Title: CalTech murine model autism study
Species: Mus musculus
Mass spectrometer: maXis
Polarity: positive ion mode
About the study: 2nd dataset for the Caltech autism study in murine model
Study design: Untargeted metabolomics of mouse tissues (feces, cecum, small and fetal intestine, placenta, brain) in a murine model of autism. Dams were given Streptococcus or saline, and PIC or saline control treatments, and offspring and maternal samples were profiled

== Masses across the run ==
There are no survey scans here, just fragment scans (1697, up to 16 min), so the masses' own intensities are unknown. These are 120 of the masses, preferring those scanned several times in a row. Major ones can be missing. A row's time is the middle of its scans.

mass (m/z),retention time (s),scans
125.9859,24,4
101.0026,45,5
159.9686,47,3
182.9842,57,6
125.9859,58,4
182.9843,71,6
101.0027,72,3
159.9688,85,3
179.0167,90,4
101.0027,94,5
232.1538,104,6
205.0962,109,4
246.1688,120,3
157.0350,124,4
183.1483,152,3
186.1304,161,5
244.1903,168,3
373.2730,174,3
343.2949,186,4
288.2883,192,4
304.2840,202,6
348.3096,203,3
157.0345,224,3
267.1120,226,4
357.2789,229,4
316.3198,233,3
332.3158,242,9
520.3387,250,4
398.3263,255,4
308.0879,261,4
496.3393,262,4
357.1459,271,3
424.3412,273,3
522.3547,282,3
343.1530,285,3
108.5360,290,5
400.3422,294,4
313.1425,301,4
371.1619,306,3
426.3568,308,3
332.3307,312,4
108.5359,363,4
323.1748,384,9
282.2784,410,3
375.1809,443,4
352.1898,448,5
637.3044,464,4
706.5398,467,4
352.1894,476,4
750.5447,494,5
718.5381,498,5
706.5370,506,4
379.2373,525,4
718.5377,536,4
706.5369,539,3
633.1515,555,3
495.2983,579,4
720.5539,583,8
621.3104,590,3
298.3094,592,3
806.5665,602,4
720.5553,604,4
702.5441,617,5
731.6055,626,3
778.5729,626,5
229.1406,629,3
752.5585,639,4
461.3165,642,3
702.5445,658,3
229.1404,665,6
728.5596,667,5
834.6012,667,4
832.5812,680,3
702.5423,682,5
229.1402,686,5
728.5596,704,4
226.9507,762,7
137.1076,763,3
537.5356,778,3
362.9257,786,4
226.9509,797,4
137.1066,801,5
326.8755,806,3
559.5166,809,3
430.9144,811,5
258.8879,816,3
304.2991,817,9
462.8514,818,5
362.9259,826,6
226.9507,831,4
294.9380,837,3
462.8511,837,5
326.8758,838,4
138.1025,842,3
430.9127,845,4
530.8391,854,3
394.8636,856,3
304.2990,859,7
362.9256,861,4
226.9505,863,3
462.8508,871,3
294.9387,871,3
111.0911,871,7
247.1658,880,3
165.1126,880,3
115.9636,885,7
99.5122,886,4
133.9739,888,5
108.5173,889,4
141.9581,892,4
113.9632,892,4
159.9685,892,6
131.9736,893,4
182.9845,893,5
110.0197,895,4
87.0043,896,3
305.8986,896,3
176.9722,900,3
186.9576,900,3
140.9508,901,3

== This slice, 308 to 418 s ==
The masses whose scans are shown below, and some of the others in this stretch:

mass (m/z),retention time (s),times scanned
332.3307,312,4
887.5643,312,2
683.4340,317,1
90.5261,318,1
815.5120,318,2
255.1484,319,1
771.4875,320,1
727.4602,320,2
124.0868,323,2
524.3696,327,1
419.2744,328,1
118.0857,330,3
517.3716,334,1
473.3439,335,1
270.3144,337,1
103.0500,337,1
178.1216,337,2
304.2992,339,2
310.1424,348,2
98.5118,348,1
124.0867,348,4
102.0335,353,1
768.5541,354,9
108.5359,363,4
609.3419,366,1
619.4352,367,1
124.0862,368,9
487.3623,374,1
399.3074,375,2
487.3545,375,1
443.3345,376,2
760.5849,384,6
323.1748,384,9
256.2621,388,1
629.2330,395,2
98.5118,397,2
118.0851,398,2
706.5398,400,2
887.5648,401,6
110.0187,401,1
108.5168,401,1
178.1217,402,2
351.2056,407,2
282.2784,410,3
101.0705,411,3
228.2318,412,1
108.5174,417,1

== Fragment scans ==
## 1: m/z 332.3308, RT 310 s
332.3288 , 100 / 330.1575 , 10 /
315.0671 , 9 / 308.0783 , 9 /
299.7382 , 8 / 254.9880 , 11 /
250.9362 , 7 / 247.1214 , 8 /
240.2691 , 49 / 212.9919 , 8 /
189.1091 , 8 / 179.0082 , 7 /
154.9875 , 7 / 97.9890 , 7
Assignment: Tentatively Benzyl-dimethyl-tetradecylammonium, CCCCCCCCCCCCCC[N+](C)(C)Cc1ccccc1 or a related isomer (C23H42N, [M]+).

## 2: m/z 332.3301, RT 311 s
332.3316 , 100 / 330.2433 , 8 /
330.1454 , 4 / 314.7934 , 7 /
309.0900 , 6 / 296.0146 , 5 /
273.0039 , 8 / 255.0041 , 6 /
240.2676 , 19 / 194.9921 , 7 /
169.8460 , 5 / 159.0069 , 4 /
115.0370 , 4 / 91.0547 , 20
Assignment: Tentatively Benzyl-dimethyl-tetradecylammonium, CCCCCCCCCCCCCC[N+](C)(C)Cc1ccccc1 or a related isomer (C23H42N, [M]+).

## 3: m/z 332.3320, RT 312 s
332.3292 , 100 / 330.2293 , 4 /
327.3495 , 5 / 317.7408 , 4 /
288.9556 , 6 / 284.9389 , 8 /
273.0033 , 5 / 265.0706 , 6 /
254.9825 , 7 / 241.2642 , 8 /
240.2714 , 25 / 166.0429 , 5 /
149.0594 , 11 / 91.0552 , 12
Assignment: Best ion formula, uncertain: C23H42N+.

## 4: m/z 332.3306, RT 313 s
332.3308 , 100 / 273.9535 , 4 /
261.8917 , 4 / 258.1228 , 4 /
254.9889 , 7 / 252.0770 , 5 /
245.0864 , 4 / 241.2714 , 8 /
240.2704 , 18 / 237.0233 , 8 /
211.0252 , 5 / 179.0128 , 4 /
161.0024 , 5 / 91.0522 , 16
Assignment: Ion formula C23H42N+; adduct and structure open.

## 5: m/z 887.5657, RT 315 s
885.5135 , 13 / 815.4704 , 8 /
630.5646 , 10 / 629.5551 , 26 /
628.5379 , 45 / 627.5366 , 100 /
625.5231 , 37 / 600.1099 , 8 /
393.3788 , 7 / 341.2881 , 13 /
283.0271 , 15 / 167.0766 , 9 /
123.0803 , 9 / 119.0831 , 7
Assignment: Probably PI 38:4, C47H83O13P, as [M+H]+. (p = 0.74).
Annotated peaks:
123.0803 = C8H11O+
627.5366 = C41H71O4+
815.4704 = C42H72O13P+ (loss of C5H12)

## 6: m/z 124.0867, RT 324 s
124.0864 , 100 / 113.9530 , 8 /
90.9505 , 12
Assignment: Best ion formula, uncertain: C6H10N3+. A better scan would help confirm this.

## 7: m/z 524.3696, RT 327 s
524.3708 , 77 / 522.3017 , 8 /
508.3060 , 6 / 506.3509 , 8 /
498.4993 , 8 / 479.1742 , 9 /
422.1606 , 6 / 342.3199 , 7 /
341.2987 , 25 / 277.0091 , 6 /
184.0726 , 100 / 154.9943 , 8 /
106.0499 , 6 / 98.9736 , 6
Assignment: Ion formula C26H55NO7P+; adduct and structure open. (p = 0.98). Likely class: Glycerophospholipids.
Annotated peaks:
106.0499 = C3H8NO3+
184.0726 = C5H15NO4P+
524.3708 = C26H55NO7P+ (precursor)

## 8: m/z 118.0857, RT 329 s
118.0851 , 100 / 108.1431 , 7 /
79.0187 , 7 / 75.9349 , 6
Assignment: Best ion formula, uncertain: C5H12NO2+.

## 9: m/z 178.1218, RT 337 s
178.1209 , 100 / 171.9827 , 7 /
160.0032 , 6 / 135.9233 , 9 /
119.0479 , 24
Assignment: Best ion formula, uncertain: C11H16NO+. (p = 0.78).
Annotated peaks:
119.0479 = C8H7O+ (loss of C3H9N)
178.1209 = C11H16NO+ (precursor)

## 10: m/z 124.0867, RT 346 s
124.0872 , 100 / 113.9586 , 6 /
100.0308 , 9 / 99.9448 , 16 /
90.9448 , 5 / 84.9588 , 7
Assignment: Best ion formula, uncertain: C6H10N3+. A better scan would help confirm this.

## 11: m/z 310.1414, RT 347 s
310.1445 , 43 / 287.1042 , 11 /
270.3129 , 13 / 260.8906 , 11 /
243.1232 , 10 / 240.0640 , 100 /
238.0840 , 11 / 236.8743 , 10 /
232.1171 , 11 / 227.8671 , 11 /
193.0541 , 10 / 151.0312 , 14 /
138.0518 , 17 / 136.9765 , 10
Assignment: Likely formula C19H19NO3 ([M+H]+, ion C19H20NO3+). A better scan would help confirm this. (p = 0.72).
Annotated peaks:
238.0840 = C15H12NO2+ (loss of C4H8O)
240.0640 = C14H10NO3+ (loss of C5H10)
310.1445 = C19H20NO3+ (precursor)

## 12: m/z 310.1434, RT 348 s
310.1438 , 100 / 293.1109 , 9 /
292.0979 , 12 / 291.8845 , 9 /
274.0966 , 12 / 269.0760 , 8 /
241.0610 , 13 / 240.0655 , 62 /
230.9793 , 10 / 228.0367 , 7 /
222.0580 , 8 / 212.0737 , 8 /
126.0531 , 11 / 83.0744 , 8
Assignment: Likely formula C19H19NO3 ([M+H]+, ion C19H20NO3+).

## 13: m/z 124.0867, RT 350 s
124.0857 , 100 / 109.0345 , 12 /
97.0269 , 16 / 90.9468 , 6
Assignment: Best ion formula, uncertain: C6H10N3+.

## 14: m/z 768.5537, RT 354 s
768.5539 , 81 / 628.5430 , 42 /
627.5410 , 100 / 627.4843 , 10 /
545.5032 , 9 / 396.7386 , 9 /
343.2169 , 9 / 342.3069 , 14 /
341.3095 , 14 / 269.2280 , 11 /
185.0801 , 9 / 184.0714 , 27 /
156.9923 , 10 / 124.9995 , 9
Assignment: Ion formula C43H79NO8P+; adduct and structure open.

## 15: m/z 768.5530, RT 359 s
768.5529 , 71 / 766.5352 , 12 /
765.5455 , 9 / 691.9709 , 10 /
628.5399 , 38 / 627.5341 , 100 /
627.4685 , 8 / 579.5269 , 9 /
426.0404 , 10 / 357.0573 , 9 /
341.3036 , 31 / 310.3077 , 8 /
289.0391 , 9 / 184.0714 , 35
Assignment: Ion formula C43H79NO8P+; adduct and structure open. (p = 0.98).
Annotated peaks:
310.3077 = C20H40NO+
341.3036 = C21H41O3+
627.5341 = C41H71O4+
768.5529 = C43H79NO8P+ (precursor)

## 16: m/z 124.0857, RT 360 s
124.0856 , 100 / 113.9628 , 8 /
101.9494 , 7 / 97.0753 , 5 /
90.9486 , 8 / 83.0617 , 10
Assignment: Best ion formula, uncertain: C6H10N3+. A better scan would help confirm this.

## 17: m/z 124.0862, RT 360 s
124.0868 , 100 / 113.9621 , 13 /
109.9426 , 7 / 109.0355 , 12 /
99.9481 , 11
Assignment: Best ion formula, uncertain: C6H10N3+. A better scan would help confirm this.

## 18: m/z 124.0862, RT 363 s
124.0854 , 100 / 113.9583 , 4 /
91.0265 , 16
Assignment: Best ion formula, uncertain: C6H10N3+. A better scan would help confirm this.

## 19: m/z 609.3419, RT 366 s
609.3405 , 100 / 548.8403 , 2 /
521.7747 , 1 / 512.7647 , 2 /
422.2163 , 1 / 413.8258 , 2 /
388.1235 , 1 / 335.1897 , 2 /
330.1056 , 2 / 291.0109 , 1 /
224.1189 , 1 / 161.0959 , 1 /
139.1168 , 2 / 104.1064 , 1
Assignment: Best ion formula, uncertain: C34H50NaO8+. Another ion of the same compound would help confirm this.

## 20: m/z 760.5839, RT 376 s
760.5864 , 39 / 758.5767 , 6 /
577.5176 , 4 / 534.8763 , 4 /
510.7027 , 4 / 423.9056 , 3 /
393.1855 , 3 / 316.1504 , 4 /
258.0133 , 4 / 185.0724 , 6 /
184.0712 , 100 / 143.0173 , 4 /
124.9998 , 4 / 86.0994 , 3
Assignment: phosphatidylcholine; PC 34:1; C42H82NO8P; [M+H]+.
Annotated peaks:
577.5176 = C37H69O4+
760.5864 = C42H83NO8P+ (precursor)

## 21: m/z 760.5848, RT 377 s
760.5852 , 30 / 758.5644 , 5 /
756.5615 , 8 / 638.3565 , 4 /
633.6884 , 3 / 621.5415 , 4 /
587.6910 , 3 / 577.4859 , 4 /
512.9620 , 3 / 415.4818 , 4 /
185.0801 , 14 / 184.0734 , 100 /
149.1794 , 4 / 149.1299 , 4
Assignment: [M+H]+ of PC 34:1, C42H82NO8P (rule-based lipid annotation).
Annotated peaks:
184.0734 = C5H15NO4P+
185.0801 = C9H13O4+
760.5852 = C42H83NO8P+ (precursor)

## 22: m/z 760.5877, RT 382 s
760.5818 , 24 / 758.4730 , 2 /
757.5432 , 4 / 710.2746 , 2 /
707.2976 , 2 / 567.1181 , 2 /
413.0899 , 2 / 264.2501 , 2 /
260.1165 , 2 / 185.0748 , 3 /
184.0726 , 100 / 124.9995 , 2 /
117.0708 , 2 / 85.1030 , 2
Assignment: Fragments are those of a phosphatidylcholine. Mass fits PC 34:1, C42H82NO8P, as [M+H]+.
Annotated peaks:
184.0726 = C5H15NO4P+
760.5818 = C42H83NO8P+ (precursor)

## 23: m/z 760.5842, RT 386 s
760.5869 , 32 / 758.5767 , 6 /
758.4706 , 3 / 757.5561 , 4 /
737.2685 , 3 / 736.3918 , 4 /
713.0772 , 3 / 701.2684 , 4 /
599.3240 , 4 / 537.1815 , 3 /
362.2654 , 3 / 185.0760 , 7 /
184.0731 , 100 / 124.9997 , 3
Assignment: PC 34:1, C42H82NO8P, [M+H]+; phosphatidylcholine by its class-specific fragments.
Annotated peaks:
184.0731 = C5H15NO4P+
760.5869 = C42H83NO8P+ (precursor)

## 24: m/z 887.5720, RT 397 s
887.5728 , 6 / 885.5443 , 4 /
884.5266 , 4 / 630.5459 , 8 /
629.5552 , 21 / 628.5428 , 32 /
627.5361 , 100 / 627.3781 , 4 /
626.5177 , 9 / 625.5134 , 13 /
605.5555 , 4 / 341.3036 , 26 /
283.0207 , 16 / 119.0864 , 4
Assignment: Probably PI 38:4, C47H83O13P, as [M+H]+. A better scan would help confirm this. (p = 0.72).
Annotated peaks:
119.0864 = C9H11+
283.0207 = C8H12O9P+
341.3036 = C21H41O3+
627.5361 = C41H71O4+
887.5728 = C47H84O13P+ (precursor)

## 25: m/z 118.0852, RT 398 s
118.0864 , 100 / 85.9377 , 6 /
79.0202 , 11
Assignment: Ion formula C5H12NO2+; adduct and structure open. A better scan would help confirm this.

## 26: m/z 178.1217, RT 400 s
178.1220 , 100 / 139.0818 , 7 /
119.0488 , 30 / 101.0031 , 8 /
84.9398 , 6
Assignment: Best ion formula, uncertain: C11H16NO+. (p = 0.85).
Annotated peaks:
119.0488 = C8H7O+ (loss of C3H9N)
178.1220 = C11H16NO+ (precursor)

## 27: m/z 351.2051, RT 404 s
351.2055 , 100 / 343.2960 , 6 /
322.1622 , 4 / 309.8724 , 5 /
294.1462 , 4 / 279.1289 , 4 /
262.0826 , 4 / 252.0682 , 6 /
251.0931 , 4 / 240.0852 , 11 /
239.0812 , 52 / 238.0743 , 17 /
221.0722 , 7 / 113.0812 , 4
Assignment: Likely 1,4-Bis(butylamino)anthracene-9,10-dione, CCCCNc1ccc(NCCCC)c2c1C(=O)c1ccccc1C2=O or a close isomer (C22H26N2O2, [M+H]+). A better scan would help confirm this. (p = 0.70).
Annotated peaks:
221.0722 = C14H9N2O+
239.0812 = C14H11N2O2+
294.1462 = C19H20NO2+ (loss of C3H7N)
351.2055 = C22H27N2O2+ (precursor)
Candidates for C22H26N2O2 [M+H]+, with the chance of each:
1,4-Bis(butylamino)anthracene-9,10-dione, CCCCNc1ccc(NCCCC)c2c1C(=O)c1ccccc1C2=O, p=0.14
1-amino-4-(octylamino)anthracene-9,10-dione, CCCCCCCCNc1ccc(N)c2c1C(=O)c1ccccc1C2=O, p=0.13
none of these, p=0.73

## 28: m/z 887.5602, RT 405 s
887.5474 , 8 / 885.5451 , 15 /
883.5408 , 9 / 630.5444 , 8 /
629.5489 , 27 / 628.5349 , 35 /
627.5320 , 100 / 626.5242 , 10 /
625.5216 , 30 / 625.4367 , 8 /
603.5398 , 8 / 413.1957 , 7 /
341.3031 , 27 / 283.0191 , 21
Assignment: Likely formula C47H83O13P ([M+H]+, ion C47H84O13P+). (p = 0.74). Likely class: Glycerophospholipids.
Annotated peaks:
283.0191 = C8H12O9P+
341.3031 = C21H41O3+
625.5216 = C41H69O4+
627.5320 = C41H71O4+
629.5489 = C41H73O4+

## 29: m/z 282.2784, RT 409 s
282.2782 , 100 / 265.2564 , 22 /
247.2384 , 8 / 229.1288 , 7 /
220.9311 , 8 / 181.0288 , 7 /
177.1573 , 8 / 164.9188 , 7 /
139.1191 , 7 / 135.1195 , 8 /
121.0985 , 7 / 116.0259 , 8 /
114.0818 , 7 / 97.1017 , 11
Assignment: Ion formula C18H36NO+; adduct and structure open.

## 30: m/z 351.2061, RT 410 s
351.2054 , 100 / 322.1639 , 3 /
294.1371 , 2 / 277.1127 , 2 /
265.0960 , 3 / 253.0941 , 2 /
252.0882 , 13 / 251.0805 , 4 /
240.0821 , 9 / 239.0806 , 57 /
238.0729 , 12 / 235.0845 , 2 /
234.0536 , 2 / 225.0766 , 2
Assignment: Likely 1,4-Bis(butylamino)anthracene-9,10-dione, CCCCNc1ccc(NCCCC)c2c1C(=O)c1ccccc1C2=O or a close isomer (C22H26N2O2, [M+H]+). (p = 0.81). Likely class: Anthracenes.
Annotated peaks:
239.0806 = C14H11N2O2+
251.0805 = C15H11N2O2+
265.0960 = C16H13N2O2+ (loss of C6H14)
351.2054 = C22H27N2O2+ (precursor)
Candidates for C22H26N2O2 [M+H]+, with the chance of each:
1,4-Bis(butylamino)anthracene-9,10-dione, CCCCNc1ccc(NCCCC)c2c1C(=O)c1ccccc1C2=O, p=0.09
1-amino-4-(octylamino)anthracene-9,10-dione, CCCCCCCCNc1ccc(N)c2c1C(=O)c1ccccc1C2=O, p=0.09
none of these, p=0.82

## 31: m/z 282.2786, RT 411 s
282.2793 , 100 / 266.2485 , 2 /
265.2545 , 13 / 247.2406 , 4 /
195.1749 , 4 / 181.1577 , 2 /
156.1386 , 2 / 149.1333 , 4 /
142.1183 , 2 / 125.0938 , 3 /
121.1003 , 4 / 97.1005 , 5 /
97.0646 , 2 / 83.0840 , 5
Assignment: Ion formula C18H36NO+; adduct and structure open. (p = 0.99).
Annotated peaks:
83.0840 = C6H11+
97.0646 = C6H9O+
97.1005 = C7H13+
121.1003 = C9H13+
149.1333 = C11H17+
156.1386 = C9H18NO+
181.1577 = C12H21O+
195.1749 = C13H23O+ (loss of C5H13N)
247.2406 = C18H31+ (loss of H2O + NH3)
266.2485 = C17H32NO+ (loss of CH4)
282.2793 = C18H36NO+ (precursor)

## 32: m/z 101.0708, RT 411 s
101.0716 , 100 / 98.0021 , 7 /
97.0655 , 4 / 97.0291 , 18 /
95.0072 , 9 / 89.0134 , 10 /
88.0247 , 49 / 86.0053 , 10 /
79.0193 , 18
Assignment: Best ion formula, uncertain: C4H9N2O+. A better scan would help confirm this.

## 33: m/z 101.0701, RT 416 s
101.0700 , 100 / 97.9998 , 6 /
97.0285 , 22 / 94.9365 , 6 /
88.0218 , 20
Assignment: Best ion formula, uncertain: C4H9N2O+. A better scan would help confirm this.

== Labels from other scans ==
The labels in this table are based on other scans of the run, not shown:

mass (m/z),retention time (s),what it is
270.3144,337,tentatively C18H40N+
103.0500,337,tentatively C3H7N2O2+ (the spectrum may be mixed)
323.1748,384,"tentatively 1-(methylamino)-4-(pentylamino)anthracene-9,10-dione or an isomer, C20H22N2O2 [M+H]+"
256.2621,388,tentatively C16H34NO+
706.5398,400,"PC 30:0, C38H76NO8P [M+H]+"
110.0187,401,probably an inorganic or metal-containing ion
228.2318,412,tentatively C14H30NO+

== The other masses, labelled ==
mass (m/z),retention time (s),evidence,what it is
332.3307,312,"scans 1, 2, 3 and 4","tentatively Benzyl-dimethyl-tetradecylammonium or an isomer, C23H42N [M]+, usually a lab contaminant"
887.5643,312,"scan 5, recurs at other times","likely PI 38:4, C47H83O13P [M+H]+ (perhaps background, or a peak's tail)"
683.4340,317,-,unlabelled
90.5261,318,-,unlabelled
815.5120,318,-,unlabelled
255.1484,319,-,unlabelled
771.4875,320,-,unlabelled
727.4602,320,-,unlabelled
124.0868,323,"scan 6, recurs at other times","tentatively C6H10N3+ (perhaps background, or a peak's tail)"
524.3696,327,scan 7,C26H55NO7P+
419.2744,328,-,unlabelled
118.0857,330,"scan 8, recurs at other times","tentatively C5H12NO2+ (perhaps background, or a peak's tail)"
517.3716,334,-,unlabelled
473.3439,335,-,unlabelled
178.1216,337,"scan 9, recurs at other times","tentatively C11H16NO+ (perhaps background, or a peak's tail)"
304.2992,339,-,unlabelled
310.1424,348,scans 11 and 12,probably C19H19NO3 [M+H]+
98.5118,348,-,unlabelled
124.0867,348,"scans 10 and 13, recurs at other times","tentatively C6H10N3+ (perhaps background, or a peak's tail)"
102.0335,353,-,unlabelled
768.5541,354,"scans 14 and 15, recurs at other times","probably C43H79NO8P+ (perhaps background, or a peak's tail)"
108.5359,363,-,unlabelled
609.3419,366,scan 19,tentatively C34H50NaO8+
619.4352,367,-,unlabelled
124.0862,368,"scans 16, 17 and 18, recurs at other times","tentatively C6H10N3+ (perhaps background, or a peak's tail)"
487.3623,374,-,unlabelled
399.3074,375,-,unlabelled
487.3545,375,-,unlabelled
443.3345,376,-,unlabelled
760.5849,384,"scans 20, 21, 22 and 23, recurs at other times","PC 34:1, C42H82NO8P [M+H]+ (perhaps background, or a peak's tail)"
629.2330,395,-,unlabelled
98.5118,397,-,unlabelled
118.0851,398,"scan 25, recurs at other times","probably C5H12NO2+ (perhaps background, or a peak's tail)"
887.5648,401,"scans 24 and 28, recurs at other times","likely PI 38:4, C47H83O13P [M+H]+ (perhaps background, or a peak's tail)"
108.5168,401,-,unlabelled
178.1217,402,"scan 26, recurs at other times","tentatively C11H16NO+ (perhaps background, or a peak's tail)"
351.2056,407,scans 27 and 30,"likely 1,4-Bis(butylamino)anthracene-9,10-dione or an isomer, C22H26N2O2 [M+H]+, usually a lab contaminant"
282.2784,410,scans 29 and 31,probably C18H36NO+
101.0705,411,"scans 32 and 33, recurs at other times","tentatively C4H9N2O+ (perhaps background, or a peak's tail)"
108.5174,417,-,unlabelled